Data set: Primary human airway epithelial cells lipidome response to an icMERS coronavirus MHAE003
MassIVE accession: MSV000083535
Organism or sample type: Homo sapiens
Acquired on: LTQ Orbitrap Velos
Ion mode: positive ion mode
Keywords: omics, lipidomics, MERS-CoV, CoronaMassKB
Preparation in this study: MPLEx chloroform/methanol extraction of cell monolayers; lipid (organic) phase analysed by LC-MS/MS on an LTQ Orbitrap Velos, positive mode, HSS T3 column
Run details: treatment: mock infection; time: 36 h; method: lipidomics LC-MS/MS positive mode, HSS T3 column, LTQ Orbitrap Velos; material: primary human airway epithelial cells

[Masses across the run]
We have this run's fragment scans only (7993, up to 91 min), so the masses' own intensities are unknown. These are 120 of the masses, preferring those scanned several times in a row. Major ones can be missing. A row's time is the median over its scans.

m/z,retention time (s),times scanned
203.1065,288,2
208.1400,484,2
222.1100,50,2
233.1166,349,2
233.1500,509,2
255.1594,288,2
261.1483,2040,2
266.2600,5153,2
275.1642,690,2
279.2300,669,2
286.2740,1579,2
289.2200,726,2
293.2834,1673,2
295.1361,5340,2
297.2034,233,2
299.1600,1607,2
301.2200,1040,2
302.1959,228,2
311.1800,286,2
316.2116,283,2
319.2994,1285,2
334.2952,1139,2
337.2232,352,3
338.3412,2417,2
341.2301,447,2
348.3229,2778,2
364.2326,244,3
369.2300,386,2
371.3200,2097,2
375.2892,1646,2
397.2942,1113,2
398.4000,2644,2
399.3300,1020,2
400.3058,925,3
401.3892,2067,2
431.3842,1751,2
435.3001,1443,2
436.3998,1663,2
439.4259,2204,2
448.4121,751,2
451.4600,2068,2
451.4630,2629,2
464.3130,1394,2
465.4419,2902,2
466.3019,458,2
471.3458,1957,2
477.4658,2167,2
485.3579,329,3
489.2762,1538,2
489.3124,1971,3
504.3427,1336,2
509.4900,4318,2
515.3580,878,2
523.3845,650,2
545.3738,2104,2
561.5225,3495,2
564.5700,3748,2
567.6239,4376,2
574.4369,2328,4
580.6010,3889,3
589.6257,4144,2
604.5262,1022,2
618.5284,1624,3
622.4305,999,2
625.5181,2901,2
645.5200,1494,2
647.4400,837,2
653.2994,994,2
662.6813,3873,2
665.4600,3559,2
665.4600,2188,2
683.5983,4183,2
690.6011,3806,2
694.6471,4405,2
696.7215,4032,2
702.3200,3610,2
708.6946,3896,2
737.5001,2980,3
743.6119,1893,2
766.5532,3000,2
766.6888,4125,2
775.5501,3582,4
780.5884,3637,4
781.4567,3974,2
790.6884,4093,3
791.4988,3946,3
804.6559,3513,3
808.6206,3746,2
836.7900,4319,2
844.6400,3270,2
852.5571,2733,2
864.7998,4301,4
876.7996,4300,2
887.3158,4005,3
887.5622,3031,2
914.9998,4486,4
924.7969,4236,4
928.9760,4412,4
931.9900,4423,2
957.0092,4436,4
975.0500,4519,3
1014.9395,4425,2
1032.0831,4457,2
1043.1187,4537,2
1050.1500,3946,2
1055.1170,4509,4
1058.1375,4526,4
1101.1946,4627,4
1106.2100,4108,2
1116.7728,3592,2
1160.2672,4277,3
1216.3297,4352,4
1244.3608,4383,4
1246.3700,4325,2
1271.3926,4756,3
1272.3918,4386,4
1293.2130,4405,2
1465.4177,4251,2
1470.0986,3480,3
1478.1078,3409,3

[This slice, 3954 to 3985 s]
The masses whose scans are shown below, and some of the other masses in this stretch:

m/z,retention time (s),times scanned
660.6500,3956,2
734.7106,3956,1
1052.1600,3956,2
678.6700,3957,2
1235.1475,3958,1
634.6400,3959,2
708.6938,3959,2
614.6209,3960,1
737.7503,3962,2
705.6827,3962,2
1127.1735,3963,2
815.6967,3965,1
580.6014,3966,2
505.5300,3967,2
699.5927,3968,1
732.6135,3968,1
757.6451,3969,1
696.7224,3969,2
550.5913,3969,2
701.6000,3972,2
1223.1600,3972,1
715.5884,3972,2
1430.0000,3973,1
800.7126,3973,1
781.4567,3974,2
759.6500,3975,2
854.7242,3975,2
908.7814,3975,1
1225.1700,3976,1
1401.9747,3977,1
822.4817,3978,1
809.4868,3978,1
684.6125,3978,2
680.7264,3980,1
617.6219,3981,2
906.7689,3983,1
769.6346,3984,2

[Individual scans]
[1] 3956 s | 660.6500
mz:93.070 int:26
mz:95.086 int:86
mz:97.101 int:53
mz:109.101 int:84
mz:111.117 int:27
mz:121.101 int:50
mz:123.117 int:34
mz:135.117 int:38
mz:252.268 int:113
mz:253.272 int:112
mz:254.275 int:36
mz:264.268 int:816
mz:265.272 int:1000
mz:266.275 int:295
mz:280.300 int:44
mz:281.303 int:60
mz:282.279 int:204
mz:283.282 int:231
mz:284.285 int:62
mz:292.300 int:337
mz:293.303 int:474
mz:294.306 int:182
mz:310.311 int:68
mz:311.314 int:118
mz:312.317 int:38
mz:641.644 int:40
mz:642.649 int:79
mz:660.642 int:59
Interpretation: Fragments with one fitting formula: 121.101 C9H13+, 109.101 C8H13+, 97.101 C7H13+, 95.086 C7H11+. No formula scored well. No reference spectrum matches.

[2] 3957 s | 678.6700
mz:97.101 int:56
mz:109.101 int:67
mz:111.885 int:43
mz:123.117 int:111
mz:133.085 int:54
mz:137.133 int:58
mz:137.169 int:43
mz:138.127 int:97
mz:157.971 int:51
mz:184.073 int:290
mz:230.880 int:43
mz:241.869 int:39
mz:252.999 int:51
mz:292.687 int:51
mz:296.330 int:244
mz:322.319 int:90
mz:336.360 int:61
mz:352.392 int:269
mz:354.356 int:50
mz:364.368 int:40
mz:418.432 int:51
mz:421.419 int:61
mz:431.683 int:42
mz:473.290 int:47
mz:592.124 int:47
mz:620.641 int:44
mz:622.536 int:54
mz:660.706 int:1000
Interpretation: Fragments with one fitting formula: 137.133 C10H17+, 123.117 C9H15+, 109.101 C8H13+, 97.101 C7H13+. No formula scored well. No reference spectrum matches.

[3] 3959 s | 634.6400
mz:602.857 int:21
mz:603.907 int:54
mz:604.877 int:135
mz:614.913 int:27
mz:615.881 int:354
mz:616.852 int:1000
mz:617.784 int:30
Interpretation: Best ion formula, uncertain: C42H82NO2+. What was isolated is the M+2 isotope of that ion.

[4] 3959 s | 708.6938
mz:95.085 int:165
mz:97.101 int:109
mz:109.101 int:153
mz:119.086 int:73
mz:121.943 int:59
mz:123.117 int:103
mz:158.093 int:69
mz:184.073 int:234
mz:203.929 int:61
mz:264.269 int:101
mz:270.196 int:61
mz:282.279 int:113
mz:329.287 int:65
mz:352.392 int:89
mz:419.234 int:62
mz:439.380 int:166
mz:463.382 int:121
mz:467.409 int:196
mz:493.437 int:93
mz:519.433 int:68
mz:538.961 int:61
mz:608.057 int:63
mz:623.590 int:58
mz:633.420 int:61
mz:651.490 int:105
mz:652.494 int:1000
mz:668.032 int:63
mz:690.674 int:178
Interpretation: Fragments with one fitting formula: 123.117 C9H15+, 119.086 C9H11+, 109.101 C8H13+, 97.101 C7H13+, 95.085 C7H11+. No formula scored well. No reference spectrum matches.

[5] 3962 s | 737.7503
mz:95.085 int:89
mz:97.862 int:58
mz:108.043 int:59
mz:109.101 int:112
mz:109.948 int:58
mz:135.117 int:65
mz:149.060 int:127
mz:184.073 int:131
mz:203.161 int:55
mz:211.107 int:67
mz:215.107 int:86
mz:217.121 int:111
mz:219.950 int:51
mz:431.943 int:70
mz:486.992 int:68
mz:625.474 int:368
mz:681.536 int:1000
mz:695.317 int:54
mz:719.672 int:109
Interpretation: Fragments with one fitting formula: 135.117 C10H15+, 95.085 C7H11+. No formula scored well. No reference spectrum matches.

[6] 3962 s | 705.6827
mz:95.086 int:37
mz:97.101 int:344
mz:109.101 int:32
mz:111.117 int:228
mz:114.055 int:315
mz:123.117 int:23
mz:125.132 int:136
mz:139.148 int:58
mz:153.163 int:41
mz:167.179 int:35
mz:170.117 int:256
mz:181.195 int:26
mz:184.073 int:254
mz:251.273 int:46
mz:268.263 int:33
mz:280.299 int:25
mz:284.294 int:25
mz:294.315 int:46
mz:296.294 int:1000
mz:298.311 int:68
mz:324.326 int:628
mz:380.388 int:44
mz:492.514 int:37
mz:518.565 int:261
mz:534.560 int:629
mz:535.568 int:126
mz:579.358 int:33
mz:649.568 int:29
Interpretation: Fragments with one fitting formula: 139.148 C10H19+, 125.132 C9H17+, 114.055 C5H8NO2+, 111.117 C8H15+, 97.101 C7H13+. Ranked ion formulas (unconfirmed): C45H89N2O3+, score 0.12. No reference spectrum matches.

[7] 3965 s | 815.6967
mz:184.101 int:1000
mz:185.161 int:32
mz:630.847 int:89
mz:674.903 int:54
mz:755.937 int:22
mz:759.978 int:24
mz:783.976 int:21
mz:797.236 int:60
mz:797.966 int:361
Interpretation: Best ion formula, uncertain: C47H96N2O6P+.

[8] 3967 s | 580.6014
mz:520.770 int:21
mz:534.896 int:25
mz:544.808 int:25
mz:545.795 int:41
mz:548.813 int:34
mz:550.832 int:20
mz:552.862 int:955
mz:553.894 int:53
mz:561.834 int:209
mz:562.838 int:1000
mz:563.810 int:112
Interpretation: Ion formula C38H78NO2+; adduct and structure open. This scan alone may not settle the call.

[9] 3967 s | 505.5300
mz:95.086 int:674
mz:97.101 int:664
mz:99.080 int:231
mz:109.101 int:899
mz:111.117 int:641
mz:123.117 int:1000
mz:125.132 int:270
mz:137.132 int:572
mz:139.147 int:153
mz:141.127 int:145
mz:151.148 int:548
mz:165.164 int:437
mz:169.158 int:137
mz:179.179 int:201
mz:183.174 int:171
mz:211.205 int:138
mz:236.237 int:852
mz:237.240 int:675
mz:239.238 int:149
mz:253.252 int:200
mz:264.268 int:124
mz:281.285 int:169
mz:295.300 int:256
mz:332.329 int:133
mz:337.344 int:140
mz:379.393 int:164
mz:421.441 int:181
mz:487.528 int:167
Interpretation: Likely formula C35H68O ([M+H]+, ion C35H69O+).
Structure candidates for C35H68O [M+H]+, most likely first:
- pentatriacont-26-en-2-one, CCCCCCCCC=CCCCCCCCCCCCCCCCCCCCCCCCC(C)=O (0.07)
- pentatriacont-9-en-18-one, CCCCCCCCC=CCCCCCCCC(=O)CCCCCCCCCCCCCCCCC (0.06)
- other (0.87)
Peaks:
- 487.528 = C35H67+ (H2O lost)
- 421.441 = C29H57O+ (C6H12 lost)
- 379.393 = C26H51O+ (C9H18 lost)
- 337.344 = C23H45O+ (C12H24 lost)
- 295.300 = C20H39O+
- 281.285 = C19H37O+
- 253.252 = C17H33O+
- 239.238 = C16H31O+
- 211.205 = C14H27O+
- 183.174 = C12H23O+
- 179.179 = C13H23+
- 169.158 = C11H21O+
- 165.164 = C12H21+
- 151.148 = C11H19+
- 141.127 = C9H17O+
- 139.147 = C10H19+
- 137.132 = C10H17+
- 125.132 = C9H17+
- 123.117 = C9H15+
- 111.117 = C8H15+
- 109.101 = C8H13+
- 99.080 = C6H11O+
- 97.101 = C7H13+
- 95.086 = C7H11+

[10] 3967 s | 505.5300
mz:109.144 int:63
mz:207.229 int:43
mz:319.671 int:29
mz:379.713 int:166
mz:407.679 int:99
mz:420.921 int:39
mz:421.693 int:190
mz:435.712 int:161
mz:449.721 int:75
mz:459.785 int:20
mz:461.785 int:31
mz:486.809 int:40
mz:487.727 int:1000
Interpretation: Ion formula C35H69O+; adduct and structure open. This scan alone may not settle the call.

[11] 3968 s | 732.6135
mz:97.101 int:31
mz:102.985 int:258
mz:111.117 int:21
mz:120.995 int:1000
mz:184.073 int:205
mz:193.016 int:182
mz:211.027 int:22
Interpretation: Best ion formula, uncertain: C42H86NO6S+.
Structure candidates for C42H82O6S [M+NH4]+, most likely first:
- octadecyl 3-(3-octadecoxy-3-oxopropyl)sulfonylpropanoate, CCCCCCCCCCCCCCCCCCOC(=O)CCS(=O)(=O)CCC(=O)OCCCCCCCCCCCCCCCCCC (0.24)
- other (0.76)
Peaks:
- 193.016 = C6H9O5S+
- 120.995 = C3H5O3S+
- 102.985 = C3H3O2S+

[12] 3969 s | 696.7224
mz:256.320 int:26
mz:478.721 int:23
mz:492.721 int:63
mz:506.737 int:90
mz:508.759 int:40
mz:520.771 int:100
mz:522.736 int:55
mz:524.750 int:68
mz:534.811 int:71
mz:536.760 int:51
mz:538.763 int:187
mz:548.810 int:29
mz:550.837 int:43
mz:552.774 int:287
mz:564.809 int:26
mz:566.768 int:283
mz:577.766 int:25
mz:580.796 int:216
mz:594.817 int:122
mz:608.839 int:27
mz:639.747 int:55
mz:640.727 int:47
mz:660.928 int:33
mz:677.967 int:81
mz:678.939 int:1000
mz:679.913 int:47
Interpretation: Likely inorganic or metal-containing ion. This scan alone may not settle the call.

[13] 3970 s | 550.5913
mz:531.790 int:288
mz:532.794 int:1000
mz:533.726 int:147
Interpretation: Best ion formula, uncertain: C37H76NO+.

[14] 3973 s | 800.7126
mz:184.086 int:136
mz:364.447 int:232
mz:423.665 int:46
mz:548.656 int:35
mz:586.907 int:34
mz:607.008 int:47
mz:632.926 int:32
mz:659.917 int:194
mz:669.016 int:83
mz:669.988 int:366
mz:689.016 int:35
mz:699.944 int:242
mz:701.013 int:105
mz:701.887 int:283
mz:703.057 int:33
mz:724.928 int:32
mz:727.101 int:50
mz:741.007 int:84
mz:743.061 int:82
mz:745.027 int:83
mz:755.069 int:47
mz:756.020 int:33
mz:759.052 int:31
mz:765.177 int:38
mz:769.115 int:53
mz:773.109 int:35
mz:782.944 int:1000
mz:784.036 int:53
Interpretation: Best ion formula, uncertain: C51H94NO5+. This scan alone may not settle the call. Much of the strong signal is not assigned to this ion.

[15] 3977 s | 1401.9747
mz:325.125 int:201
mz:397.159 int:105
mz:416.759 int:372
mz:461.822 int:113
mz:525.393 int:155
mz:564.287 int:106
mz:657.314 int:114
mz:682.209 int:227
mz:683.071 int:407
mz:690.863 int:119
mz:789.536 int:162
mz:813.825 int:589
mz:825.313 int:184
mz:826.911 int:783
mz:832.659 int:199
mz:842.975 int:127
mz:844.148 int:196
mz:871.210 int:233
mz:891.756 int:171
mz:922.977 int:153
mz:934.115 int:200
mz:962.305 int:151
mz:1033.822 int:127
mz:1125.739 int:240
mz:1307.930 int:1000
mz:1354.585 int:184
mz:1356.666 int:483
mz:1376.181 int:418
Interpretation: Best ion formula, uncertain: C77H143O17P2+. This ion alone may not settle the call. Much of the strong signal is not assigned to this ion.

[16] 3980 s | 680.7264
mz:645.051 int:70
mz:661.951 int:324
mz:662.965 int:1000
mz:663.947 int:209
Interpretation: Likely inorganic or metal-containing ion.

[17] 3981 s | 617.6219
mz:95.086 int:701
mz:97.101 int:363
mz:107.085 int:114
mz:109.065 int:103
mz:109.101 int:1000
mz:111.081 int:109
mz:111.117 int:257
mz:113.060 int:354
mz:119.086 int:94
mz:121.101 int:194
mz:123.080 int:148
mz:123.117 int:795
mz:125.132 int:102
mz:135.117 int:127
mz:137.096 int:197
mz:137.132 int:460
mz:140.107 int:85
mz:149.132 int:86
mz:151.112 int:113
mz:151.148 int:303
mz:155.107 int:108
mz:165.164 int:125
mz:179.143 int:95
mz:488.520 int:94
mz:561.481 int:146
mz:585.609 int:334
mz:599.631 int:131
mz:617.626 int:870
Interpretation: Fragments with one fitting formula: 165.164 C12H21+, 151.148 C11H19+, 149.132 C11H17+, 137.132 C10H17+, 135.117 C10H15+, 125.132 C9H17+, 123.117 C9H15+, 121.101 C9H13+, 119.086 C9H11+, 111.117 C8H15+, 109.101 C8H13+, 107.085 C8H11+, 97.101 C7H13+, 95.086 C7H11+. Ranked ion formulas (unconfirmed): C42H81O2+, score 0.50. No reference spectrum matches.

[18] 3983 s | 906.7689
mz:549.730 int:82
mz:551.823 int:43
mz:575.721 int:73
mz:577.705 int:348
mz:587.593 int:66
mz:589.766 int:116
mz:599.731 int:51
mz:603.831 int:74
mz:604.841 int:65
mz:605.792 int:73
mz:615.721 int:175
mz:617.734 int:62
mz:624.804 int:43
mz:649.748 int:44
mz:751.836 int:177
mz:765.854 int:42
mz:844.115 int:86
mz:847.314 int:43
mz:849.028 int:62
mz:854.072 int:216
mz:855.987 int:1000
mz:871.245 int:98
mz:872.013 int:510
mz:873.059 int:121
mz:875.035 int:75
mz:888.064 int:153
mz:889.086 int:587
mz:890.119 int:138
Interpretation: Likely siloxane background ion. This scan alone may not settle the call.

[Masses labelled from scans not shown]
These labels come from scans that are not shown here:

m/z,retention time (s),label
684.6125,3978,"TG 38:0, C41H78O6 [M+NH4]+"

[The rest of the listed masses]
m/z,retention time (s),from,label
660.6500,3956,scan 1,no label
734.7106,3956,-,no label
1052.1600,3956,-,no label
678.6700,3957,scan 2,no label
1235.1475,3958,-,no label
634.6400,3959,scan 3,perhaps an isotope peak of C42H82NO2+
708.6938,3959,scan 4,no label
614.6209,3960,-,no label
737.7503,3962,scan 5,no label
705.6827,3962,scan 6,no label
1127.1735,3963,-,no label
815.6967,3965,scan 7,tentatively C47H96N2O6P+
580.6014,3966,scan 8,probably C38H78NO2+
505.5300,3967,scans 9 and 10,probably C35H68O [M+H]+
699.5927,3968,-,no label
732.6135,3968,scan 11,tentatively C42H86NO6S+
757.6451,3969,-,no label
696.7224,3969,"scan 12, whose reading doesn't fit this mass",no label
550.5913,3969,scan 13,tentatively C37H76NO+
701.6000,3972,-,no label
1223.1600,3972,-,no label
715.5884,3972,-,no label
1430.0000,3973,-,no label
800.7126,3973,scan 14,tentatively C51H94NO5+ (the spectrum may be mixed)
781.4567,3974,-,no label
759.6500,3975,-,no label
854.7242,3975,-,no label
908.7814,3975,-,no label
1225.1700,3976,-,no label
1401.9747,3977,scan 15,tentatively C77H143O17P2+ (the spectrum may be mixed)
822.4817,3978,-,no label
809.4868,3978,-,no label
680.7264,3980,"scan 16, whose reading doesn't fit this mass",no label
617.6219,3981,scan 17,no label
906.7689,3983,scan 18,probably a siloxane background ion
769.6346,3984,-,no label